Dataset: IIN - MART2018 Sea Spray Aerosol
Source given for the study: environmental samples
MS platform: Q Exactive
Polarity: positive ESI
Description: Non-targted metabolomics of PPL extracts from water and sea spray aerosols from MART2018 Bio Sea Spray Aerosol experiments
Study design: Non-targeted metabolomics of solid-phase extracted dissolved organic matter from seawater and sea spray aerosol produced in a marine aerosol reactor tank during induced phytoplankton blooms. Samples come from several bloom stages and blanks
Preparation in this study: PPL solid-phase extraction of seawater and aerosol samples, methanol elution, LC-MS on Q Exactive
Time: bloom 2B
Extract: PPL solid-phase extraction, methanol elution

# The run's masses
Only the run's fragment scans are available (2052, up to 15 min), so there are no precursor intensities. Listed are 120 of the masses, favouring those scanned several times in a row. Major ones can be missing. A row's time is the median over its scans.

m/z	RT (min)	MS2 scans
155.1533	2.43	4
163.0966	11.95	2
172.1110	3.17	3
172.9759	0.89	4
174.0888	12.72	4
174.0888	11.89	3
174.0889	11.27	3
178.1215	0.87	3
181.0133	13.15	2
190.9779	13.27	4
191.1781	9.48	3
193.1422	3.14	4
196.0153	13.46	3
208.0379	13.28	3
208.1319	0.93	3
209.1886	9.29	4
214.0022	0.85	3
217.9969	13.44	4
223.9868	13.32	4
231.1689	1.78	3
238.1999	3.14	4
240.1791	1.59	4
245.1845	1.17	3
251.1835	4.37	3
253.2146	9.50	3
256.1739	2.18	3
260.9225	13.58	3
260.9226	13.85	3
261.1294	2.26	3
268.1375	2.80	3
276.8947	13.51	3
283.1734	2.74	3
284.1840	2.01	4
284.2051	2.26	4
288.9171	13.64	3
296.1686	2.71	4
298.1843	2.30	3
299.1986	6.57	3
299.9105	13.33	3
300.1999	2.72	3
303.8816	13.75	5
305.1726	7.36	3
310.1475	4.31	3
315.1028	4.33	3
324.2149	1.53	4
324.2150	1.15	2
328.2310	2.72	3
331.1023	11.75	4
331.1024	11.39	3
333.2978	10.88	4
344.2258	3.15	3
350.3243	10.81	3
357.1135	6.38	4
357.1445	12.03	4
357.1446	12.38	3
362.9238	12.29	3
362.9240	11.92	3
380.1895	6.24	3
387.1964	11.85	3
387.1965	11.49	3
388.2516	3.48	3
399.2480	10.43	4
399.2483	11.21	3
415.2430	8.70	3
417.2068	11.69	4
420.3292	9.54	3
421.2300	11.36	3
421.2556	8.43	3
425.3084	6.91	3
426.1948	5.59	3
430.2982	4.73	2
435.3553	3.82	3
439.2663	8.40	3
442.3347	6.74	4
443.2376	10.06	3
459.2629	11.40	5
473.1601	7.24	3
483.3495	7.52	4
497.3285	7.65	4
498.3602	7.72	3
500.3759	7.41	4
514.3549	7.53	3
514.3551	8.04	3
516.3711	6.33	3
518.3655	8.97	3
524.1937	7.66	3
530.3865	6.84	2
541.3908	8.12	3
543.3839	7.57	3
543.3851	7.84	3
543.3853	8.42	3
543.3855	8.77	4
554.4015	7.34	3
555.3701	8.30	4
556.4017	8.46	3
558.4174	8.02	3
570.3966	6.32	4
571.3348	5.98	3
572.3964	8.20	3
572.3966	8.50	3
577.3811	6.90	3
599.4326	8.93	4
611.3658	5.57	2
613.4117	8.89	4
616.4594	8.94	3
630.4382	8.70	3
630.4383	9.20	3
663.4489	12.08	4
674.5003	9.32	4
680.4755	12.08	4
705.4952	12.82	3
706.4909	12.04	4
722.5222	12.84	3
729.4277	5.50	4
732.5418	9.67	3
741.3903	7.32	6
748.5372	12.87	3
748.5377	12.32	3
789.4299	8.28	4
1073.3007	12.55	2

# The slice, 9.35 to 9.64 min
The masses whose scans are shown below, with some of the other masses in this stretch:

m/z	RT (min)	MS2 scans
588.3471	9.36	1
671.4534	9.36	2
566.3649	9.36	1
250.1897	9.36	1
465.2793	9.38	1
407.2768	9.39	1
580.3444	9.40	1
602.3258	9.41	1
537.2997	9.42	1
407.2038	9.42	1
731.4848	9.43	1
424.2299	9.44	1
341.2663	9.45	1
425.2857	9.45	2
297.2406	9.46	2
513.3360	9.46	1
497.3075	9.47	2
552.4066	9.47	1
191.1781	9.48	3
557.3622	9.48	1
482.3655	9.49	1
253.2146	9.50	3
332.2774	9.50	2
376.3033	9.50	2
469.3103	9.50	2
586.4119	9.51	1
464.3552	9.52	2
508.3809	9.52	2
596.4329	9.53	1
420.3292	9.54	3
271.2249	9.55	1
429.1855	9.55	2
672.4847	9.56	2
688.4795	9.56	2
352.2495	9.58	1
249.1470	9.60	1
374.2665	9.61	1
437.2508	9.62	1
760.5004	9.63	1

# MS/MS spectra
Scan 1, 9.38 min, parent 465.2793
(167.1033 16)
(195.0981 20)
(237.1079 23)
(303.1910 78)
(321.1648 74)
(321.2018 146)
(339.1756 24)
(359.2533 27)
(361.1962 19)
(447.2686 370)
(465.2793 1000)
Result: Likely formula C24H42O7 ([M+Na]+, ion C24H42NaO7+).
Peaks: 465.2793 = C24H42NaO7+ (precursor); 447.2686 = C24H40NaO6+; 361.1962 = C19H30NaO5+; 359.2533 = C21H36NaO3+; 339.1756 = C16H28NaO6+; 321.2018 = C17H30NaO4+; 321.1648 = C16H26NaO5+; 303.1910 = C17H28NaO3+; 237.1079 = C11H18NaO4+; 195.0981 = C9H16NaO3+; 167.1033 = C8H16NaO2+

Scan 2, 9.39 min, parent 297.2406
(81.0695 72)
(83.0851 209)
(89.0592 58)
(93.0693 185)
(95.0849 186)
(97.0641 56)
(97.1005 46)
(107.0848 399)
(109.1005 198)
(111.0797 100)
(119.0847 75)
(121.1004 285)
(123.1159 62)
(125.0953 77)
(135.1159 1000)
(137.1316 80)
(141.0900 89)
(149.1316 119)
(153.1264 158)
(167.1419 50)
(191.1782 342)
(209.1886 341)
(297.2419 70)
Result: Ion formula C18H33O3+; adduct and structure open.
Peaks: 297.2419 = C18H33O3+ (precursor); 209.1886 = C14H25O+; 191.1782 = C14H23+; 167.1419 = C11H19O+; 153.1264 = C10H17O+; 149.1316 = C11H17+; 141.0900 = C8H13O2+; 137.1316 = C10H17+; 135.1159 = C10H15+; 125.0953 = C8H13O+; 123.1159 = C9H15+; 121.1004 = C9H13+; 119.0847 = C9H11+; 111.0797 = C7H11O+; 109.1005 = C8H13+; 107.0848 = C8H11+; 97.1005 = C7H13+; 97.0641 = C6H9O+; 95.0849 = C7H11+; 93.0693 = C7H9+; 83.0851 = C6H11+; 81.0695 = C6H9+

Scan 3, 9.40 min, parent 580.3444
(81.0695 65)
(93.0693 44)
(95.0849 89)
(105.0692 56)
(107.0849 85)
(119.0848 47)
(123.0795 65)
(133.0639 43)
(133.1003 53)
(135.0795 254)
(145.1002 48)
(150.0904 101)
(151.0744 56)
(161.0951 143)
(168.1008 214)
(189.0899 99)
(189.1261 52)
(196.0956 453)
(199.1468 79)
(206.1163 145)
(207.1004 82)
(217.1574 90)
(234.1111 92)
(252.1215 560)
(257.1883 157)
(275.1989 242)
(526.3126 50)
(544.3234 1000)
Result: Ion formula C31H50NO9+; adduct and structure open.
Peaks: 544.3234 = C31H46NO7+; 526.3126 = C31H44NO6+; 275.1989 = C18H27O2+; 257.1883 = C18H25O+; 252.1215 = C13H18NO4+; 234.1111 = C13H16NO3+; 217.1574 = C15H21O+; 207.1004 = C12H15O3+; 206.1163 = C12H16NO2+; 199.1468 = C15H19+; 196.0956 = C10H14NO3+; 189.1261 = C13H17O+; 189.0899 = C12H13O2+; 168.1008 = C9H14NO2+; 161.0951 = C11H13O+; 151.0744 = C9H11O2+; 150.0904 = C9H12NO+; 145.1002 = C11H13+; 135.0795 = C9H11O+; 133.1003 = C10H13+; 133.0639 = C9H9O+; 123.0795 = C8H11O+; 119.0848 = C9H11+; 107.0849 = C8H11+; 105.0692 = C8H9+; 95.0849 = C7H11+; 93.0693 = C7H9+; 81.0695 = C6H9+

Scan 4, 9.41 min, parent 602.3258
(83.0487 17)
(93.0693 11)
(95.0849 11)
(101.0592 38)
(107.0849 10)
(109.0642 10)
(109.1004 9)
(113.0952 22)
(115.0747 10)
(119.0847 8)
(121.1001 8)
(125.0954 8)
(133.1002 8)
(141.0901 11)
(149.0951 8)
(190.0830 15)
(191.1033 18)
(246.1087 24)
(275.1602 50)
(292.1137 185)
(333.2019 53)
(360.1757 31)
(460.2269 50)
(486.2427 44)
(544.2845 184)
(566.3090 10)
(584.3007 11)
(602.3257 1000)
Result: Likely formula C31H49NO9 ([M+Na]+, ion C31H49NNaO9+).
Peaks: 602.3257 = C31H49NNaO9+ (precursor); 544.2845 = C28H43NNaO8+; 486.2427 = C25H37NNaO7+; 460.2269 = C23H35NNaO7+; 360.1757 = C18H27NNaO5+; 333.2019 = C18H30NaO4+; 292.1137 = C13H19NNaO5+; 275.1602 = C15H24NaO3+; 246.1087 = C12H17NNaO3+; 191.1033 = C10H16NaO2+; 190.0830 = C9H13NNaO2+; 149.0951 = C10H13O+; 141.0901 = C8H13O2+; 133.1002 = C10H13+; 125.0954 = C8H13O+; 121.1001 = C9H13+; 119.0847 = C9H11+; 115.0747 = C6H11O2+; 113.0952 = C7H13O+; 109.1004 = C8H13+; 109.0642 = C7H9O+; 107.0849 = C8H11+; 101.0592 = C5H9O2+; 95.0849 = C7H11+; 93.0693 = C7H9+; 83.0487 = C5H7O+

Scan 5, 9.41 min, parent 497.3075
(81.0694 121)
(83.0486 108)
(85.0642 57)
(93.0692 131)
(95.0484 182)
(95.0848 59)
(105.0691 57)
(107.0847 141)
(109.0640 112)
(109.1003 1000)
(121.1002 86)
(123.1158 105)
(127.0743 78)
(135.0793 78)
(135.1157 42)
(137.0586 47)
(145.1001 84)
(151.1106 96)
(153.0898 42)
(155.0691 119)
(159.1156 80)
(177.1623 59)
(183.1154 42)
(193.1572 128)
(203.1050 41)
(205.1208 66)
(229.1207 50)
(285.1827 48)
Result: Likely formula C27H44O8 ([M+H]+, ion C27H45O8+).
Peaks: 229.1207 = C15H17O2+; 205.1208 = C13H17O2+; 203.1050 = C13H15O2+; 193.1572 = C13H21O+; 183.1154 = C14H15+; 177.1623 = C13H21+; 159.1156 = C12H15+; 155.0691 = C8H11O3+; 153.0898 = C9H13O2+; 151.1106 = C10H15O+; 145.1001 = C11H13+; 137.0586 = C8H9O2+; 135.1157 = C10H15+; 135.0793 = C9H11O+; 127.0743 = C7H11O2+; 123.1158 = C9H15+; 121.1002 = C9H13+; 109.1003 = C8H13+; 109.0640 = C7H9O+; 107.0847 = C8H11+; 105.0691 = C8H9+; 95.0848 = C7H11+; 95.0484 = C6H7O+; 93.0692 = C7H9+; 85.0642 = C5H9O+; 83.0486 = C5H7O+; 81.0694 = C6H9+

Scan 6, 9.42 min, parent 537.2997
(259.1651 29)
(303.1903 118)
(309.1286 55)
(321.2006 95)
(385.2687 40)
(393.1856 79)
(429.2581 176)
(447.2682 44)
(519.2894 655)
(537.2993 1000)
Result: Likely formula C27H46O9 ([M+Na]+, ion C27H46NaO9+).
Peaks: 537.2993 = C27H46NaO9+ (precursor); 519.2894 = C27H44NaO8+; 447.2682 = C24H40NaO6+; 429.2581 = C24H38NaO5+; 393.1856 = C19H30NaO7+; 385.2687 = C23H38NaO3+; 321.2006 = C17H30NaO4+; 309.1286 = C14H22NaO6+; 303.1903 = C17H28NaO3+; 259.1651 = C15H24NaO2+

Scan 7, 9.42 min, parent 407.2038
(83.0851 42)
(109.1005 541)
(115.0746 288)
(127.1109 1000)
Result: Tentative composition C22H31O7+.
Peaks: 127.1109 = C8H15O+; 115.0746 = C6H11O2+; 109.1005 = C8H13+; 83.0851 = C6H11+

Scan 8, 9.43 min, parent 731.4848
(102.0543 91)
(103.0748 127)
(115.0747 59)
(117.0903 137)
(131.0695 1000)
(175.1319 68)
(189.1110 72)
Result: Fragments with one fitting formula: 131.0695 C6H11O3+, 117.0903 C6H13O2+, 115.0747 C6H11O2+, 103.0748 C5H11O2+, 102.0543 C4H8NO2+.

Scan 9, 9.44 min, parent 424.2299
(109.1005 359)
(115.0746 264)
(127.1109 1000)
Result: Tentative composition C22H34NO7+.
Peaks: 127.1109 = C8H15O+; 115.0746 = C6H11O2+; 109.1005 = C8H13+

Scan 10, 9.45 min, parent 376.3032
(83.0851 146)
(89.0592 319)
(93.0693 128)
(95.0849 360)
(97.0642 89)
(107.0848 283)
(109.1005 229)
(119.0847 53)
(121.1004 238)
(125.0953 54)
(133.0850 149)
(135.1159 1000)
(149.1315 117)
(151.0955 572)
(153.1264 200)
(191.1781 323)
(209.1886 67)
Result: Likely formula C20H38O5 ([M+NH4]+, ion C20H42NO5+).
Peaks: 191.1781 = C14H23+; 153.1264 = C10H17O+; 151.0955 = C6H15O4+; 149.1315 = C11H17+; 135.1159 = C10H15+; 125.0953 = C8H13O+; 121.1004 = C9H13+; 119.0847 = C9H11+; 109.1005 = C8H13+; 107.0848 = C8H11+; 97.0642 = C6H9O+; 95.0849 = C7H11+; 93.0693 = C7H9+; 83.0851 = C6H11+

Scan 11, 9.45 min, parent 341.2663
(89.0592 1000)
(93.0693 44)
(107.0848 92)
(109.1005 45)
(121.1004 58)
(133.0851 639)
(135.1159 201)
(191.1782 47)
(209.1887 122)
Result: Comes out with scan 10, and together they fit one molecule, C20H38O5, as [M+NH4]+ there and [M+H-H2O]+ here. So this ion is probably C20H37O4+.
Peaks: 209.1887 = C14H25O+; 191.1782 = C14H23+; 135.1159 = C10H15+; 121.1004 = C9H13+; 109.1005 = C8H13+; 107.0848 = C8H11+; 93.0693 = C7H9+

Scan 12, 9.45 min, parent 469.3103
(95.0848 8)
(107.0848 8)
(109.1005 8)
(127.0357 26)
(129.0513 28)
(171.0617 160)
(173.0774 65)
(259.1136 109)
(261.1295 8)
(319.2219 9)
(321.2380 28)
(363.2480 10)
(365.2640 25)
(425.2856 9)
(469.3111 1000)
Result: Likely formula C24H46O7 ([M+Na]+, ion C24H46NaO7+). This ion alone may not settle the call.
Peaks: 469.3111 = C24H46NaO7+ (precursor); 365.2640 = C20H38NaO4+; 363.2480 = C20H36NaO4+; 321.2380 = C18H34NaO3+; 319.2219 = C18H32NaO3+; 261.1295 = C10H22NaO6+; 259.1136 = C10H20NaO6+; 173.0774 = C6H14NaO4+; 171.0617 = C6H12NaO4+; 129.0513 = C4H10NaO3+; 127.0357 = C4H8NaO3+; 109.1005 = C8H13+; 107.0848 = C8H11+; 95.0848 = C7H11+

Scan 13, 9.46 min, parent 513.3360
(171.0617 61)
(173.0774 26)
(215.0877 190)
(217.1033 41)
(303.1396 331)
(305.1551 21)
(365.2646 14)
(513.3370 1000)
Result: Likely formula C26H50O8 ([M+Na]+, ion C26H50NaO8+).
Peaks: 513.3370 = C26H50NaO8+ (precursor); 365.2646 = C20H38NaO4+; 305.1551 = C12H26NaO7+; 303.1396 = C12H24NaO7+; 217.1033 = C8H18NaO5+; 215.0877 = C8H16NaO5+; 173.0774 = C6H14NaO4+; 171.0617 = C6H12NaO4+

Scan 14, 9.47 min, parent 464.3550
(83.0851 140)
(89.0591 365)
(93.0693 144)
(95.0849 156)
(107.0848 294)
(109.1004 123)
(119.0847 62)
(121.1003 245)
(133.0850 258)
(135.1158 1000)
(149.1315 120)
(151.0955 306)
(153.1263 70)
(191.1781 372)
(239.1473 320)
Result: Appears at about the same time as scan 12, and together they fit one molecule, C24H46O7, as [M+Na]+ there and [M+NH4]+ here. That would make the ion C24H50NO7+.
Peaks: 239.1473 = C10H23O6+; 191.1781 = C14H23+; 153.1263 = C10H17O+; 151.0955 = C6H15O4+; 149.1315 = C11H17+; 135.1158 = C10H15+; 121.1003 = C9H13+; 119.0847 = C9H11+; 109.1004 = C8H13+; 107.0848 = C8H11+; 95.0849 = C7H11+; 93.0693 = C7H9+; 83.0851 = C6H11+

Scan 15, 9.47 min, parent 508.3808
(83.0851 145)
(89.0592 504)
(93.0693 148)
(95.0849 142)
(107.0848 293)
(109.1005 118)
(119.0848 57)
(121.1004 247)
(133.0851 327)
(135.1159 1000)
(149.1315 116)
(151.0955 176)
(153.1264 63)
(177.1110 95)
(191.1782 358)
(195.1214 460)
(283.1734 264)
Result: Comes out with scan 13, and the two masses fit one molecule, C26H50O8, as [M+Na]+ there and [M+NH4]+ here. So this ion is probably C26H54NO8+.
Peaks: 283.1734 = C12H27O7+; 195.1214 = C8H19O5+; 191.1782 = C14H23+; 177.1110 = C8H17O4+; 153.1264 = C10H17O+; 151.0955 = C6H15O4+; 149.1315 = C11H17+; 135.1159 = C10H15+; 133.0851 = C6H13O3+; 121.1004 = C9H13+; 119.0848 = C9H11+; 109.1005 = C8H13+; 107.0848 = C8H11+; 95.0849 = C7H11+; 93.0693 = C7H9+; 89.0592 = C4H9O2+; 83.0851 = C6H11+

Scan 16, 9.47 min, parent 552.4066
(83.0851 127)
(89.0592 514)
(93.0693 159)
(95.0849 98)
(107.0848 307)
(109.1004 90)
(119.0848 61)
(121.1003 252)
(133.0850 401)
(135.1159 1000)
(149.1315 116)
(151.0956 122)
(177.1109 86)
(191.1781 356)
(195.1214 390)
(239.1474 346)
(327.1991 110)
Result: Tentative composition C28H58NO9+.
Peaks: 327.1991 = C14H31O8+; 239.1474 = C10H23O6+; 195.1214 = C8H19O5+; 191.1781 = C14H23+; 177.1109 = C8H17O4+; 151.0956 = C6H15O4+; 149.1315 = C11H17+; 135.1159 = C10H15+; 133.0850 = C6H13O3+; 121.1003 = C9H13+; 119.0848 = C9H11+; 109.1004 = C8H13+; 107.0848 = C8H11+; 95.0849 = C7H11+; 93.0693 = C7H9+; 89.0592 = C4H9O2+; 83.0851 = C6H11+

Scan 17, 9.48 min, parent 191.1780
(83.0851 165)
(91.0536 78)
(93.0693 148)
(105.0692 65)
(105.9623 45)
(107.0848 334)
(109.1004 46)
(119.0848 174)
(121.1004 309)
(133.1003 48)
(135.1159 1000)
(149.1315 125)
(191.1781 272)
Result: Ion formula C14H23+; adduct and structure open.
Peaks: 191.1781 = C14H23+ (precursor); 149.1315 = C11H17+; 135.1159 = C10H15+; 133.1003 = C10H13+; 121.1004 = C9H13+; 119.0848 = C9H11+; 109.1004 = C8H13+; 107.0848 = C8H11+; 105.0692 = C8H9+; 93.0693 = C7H9+; 91.0536 = C7H7+; 83.0851 = C6H11+

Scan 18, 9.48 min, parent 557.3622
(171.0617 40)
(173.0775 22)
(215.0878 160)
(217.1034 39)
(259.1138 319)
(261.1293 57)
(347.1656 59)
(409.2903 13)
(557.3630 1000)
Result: Tentative composition C28H54NaO9+.
Peaks: 557.3630 = C28H54NaO9+ (precursor); 409.2903 = C22H42NaO5+; 347.1656 = C14H28NaO8+; 261.1293 = C10H22NaO6+; 259.1138 = C10H20NaO6+; 217.1034 = C8H18NaO5+; 215.0878 = C8H16NaO5+; 173.0775 = C6H14NaO4+; 171.0617 = C6H12NaO4+

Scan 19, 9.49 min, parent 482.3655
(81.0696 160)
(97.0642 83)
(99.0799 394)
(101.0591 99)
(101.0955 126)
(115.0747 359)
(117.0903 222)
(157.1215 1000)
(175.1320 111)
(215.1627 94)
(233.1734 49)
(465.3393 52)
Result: Likely formula C24H48O8 ([M+NH4]+, ion C24H52NO8+).
Peaks: 465.3393 = C24H49O8+; 233.1734 = C12H25O4+; 215.1627 = C12H23O3+; 175.1320 = C9H19O3+; 157.1215 = C9H17O2+; 117.0903 = C6H13O2+; 115.0747 = C6H11O2+; 101.0955 = C6H13O+; 101.0591 = C5H9O2+; 99.0799 = C6H11O+; 97.0642 = C6H9O+; 81.0696 = C6H9+

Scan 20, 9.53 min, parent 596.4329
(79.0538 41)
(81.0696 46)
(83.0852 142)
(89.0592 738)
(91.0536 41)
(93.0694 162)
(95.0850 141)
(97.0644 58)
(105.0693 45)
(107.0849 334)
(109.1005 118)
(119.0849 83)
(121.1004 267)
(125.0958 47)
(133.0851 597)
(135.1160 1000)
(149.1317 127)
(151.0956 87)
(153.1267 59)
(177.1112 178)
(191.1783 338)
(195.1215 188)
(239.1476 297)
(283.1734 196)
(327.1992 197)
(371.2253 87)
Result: Tentative composition C30H62NO10+.
Peaks: 371.2253 = C16H35O9+; 327.1992 = C14H31O8+; 283.1734 = C12H27O7+; 239.1476 = C10H23O6+; 195.1215 = C8H19O5+; 191.1783 = C14H23+; 177.1112 = C8H17O4+; 153.1267 = C10H17O+; 151.0956 = C6H15O4+; 149.1317 = C11H17+; 135.1160 = C10H15+; 133.0851 = C6H13O3+; 125.0958 = C8H13O+; 121.1004 = C9H13+; 119.0849 = C9H11+; 109.1005 = C8H13+; 107.0849 = C8H11+; 105.0693 = C8H9+; 97.0644 = C6H9O+; 95.0850 = C7H11+; 93.0694 = C7H9+; 91.0536 = C7H7+; 89.0592 = C4H9O2+; 83.0852 = C6H11+; 81.0696 = C6H9+; 79.0538 = C6H7+

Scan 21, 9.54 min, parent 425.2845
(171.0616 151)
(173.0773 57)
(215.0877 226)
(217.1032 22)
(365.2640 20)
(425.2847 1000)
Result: Likely formula C22H42O6 ([M+Na]+, ion C22H42NaO6+).
Peaks: 425.2847 = C22H42NaO6+ (precursor); 365.2640 = C20H38NaO4+; 217.1032 = C8H18NaO5+; 215.0877 = C8H16NaO5+; 173.0773 = C6H14NaO4+; 171.0616 = C6H12NaO4+

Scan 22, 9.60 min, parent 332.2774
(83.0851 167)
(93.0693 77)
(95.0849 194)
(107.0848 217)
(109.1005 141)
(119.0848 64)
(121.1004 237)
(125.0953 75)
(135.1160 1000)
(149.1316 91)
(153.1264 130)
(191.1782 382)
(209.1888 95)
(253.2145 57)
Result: Likely formula C18H34O4 ([M+NH4]+, ion C18H38NO4+).
Peaks: 253.2145 = C16H29O2+; 153.1264 = C10H17O+; 149.1316 = C11H17+; 135.1160 = C10H15+; 125.0953 = C8H13O+; 121.1004 = C9H13+; 119.0848 = C9H11+; 109.1005 = C8H13+; 107.0848 = C8H11+; 95.0849 = C7H11+; 93.0693 = C7H9+; 83.0851 = C6H11+
Possible structures for C18H34O4 [M+NH4]+ (probability): 0.29 CC(C)CC(C)(C#CC(C)(CC(C)C)OCCO)OCCO; 0.71 something else

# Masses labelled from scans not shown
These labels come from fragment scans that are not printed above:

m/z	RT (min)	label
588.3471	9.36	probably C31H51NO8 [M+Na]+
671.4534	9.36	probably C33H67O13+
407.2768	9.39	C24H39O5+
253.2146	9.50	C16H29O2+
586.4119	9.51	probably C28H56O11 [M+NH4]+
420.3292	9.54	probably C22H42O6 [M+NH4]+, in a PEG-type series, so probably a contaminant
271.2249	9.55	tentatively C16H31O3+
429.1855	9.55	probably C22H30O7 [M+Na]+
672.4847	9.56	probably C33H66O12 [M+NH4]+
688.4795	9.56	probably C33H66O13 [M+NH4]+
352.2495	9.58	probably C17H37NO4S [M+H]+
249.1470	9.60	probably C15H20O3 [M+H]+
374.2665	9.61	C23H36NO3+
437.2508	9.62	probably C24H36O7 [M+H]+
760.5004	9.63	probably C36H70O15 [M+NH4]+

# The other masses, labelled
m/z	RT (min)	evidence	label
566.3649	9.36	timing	probably [M+H]+ of the molecule that gives 588.3471 (C31H51NO8)
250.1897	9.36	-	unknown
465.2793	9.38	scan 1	probably C24H42O7 [M+Na]+
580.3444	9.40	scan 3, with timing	probably [M+H]+ of the molecule that gives 602.3258 (C31H49NO9)
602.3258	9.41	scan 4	probably C31H49NO9 [M+Na]+
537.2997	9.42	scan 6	probably C27H46O9 [M+Na]+
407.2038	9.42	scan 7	tentatively C22H31O7+
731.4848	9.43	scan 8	unknown
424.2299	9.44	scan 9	tentatively C22H34NO7+
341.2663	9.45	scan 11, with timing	probably [M+H-H2O]+ of the molecule that gives 376.3033 (C20H38O5), in a PEG-type series, so probably a contaminant
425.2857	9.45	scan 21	probably C22H42O6 [M+Na]+
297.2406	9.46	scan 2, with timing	probably [M+H-H2O]+ of the molecule that gives 332.2774 (C18H34O4), in a PEG-type series, so probably a contaminant
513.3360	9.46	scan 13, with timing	probably [M+Na]+ of the molecule that gives 508.3809 (C26H50O8), in a PEG-type series, so probably a contaminant
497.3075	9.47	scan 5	probably C27H44O8 [M+H]+
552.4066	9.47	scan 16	tentatively C28H58NO9+, in a PEG-type series, so probably a contaminant
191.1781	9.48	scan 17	C14H23+
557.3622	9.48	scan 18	tentatively C28H54NaO9+
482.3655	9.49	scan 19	probably C24H48O8 [M+NH4]+
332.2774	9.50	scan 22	probably C18H34O4 [M+NH4]+, in a PEG-type series, so probably a contaminant
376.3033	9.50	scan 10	probably C20H38O5 [M+NH4]+, in a PEG-type series, so probably a contaminant
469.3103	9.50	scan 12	probably C24H46O7 [M+Na]+
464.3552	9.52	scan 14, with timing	probably [M+NH4]+ of the molecule that gives 469.3103 (C24H46O7)
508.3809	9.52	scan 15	probably C26H50O8 [M+NH4]+, in a PEG-type series, so probably a contaminant
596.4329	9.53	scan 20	tentatively C30H62NO10+, in a PEG-type series, so probably a contaminant

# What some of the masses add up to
- At 9.36 min, 2 masses probably come from one molecule, C31H51NO8: 588.3471 [M+Na]+ and 566.3649 [M+H]+.
- At 9.41 min, 2 masses probably come from one molecule, C31H49NO9: 602.3258 [M+Na]+ and 580.3444 [M+H]+.
- At 9.50 min, 2 masses probably come from one molecule, C18H34O4, in a PEG-type series, so probably a contaminant: 332.2774 [M+NH4]+ and 297.2406 [M+H-H2O]+.
- At 9.50 min, 2 masses probably come from one molecule, C20H38O5, in a PEG-type series, so probably a contaminant: 376.3033 [M+NH4]+ and 341.2663 [M+H-H2O]+.
- At 9.50 min, 2 masses probably come from one molecule, C24H46O7: 469.3103 [M+Na]+ and 464.3552 [M+NH4]+.
- At 9.52 min, 2 masses probably come from one molecule, C26H50O8, in a PEG-type series, so probably a contaminant: 508.3809 [M+NH4]+ and 513.3360 [M+Na]+.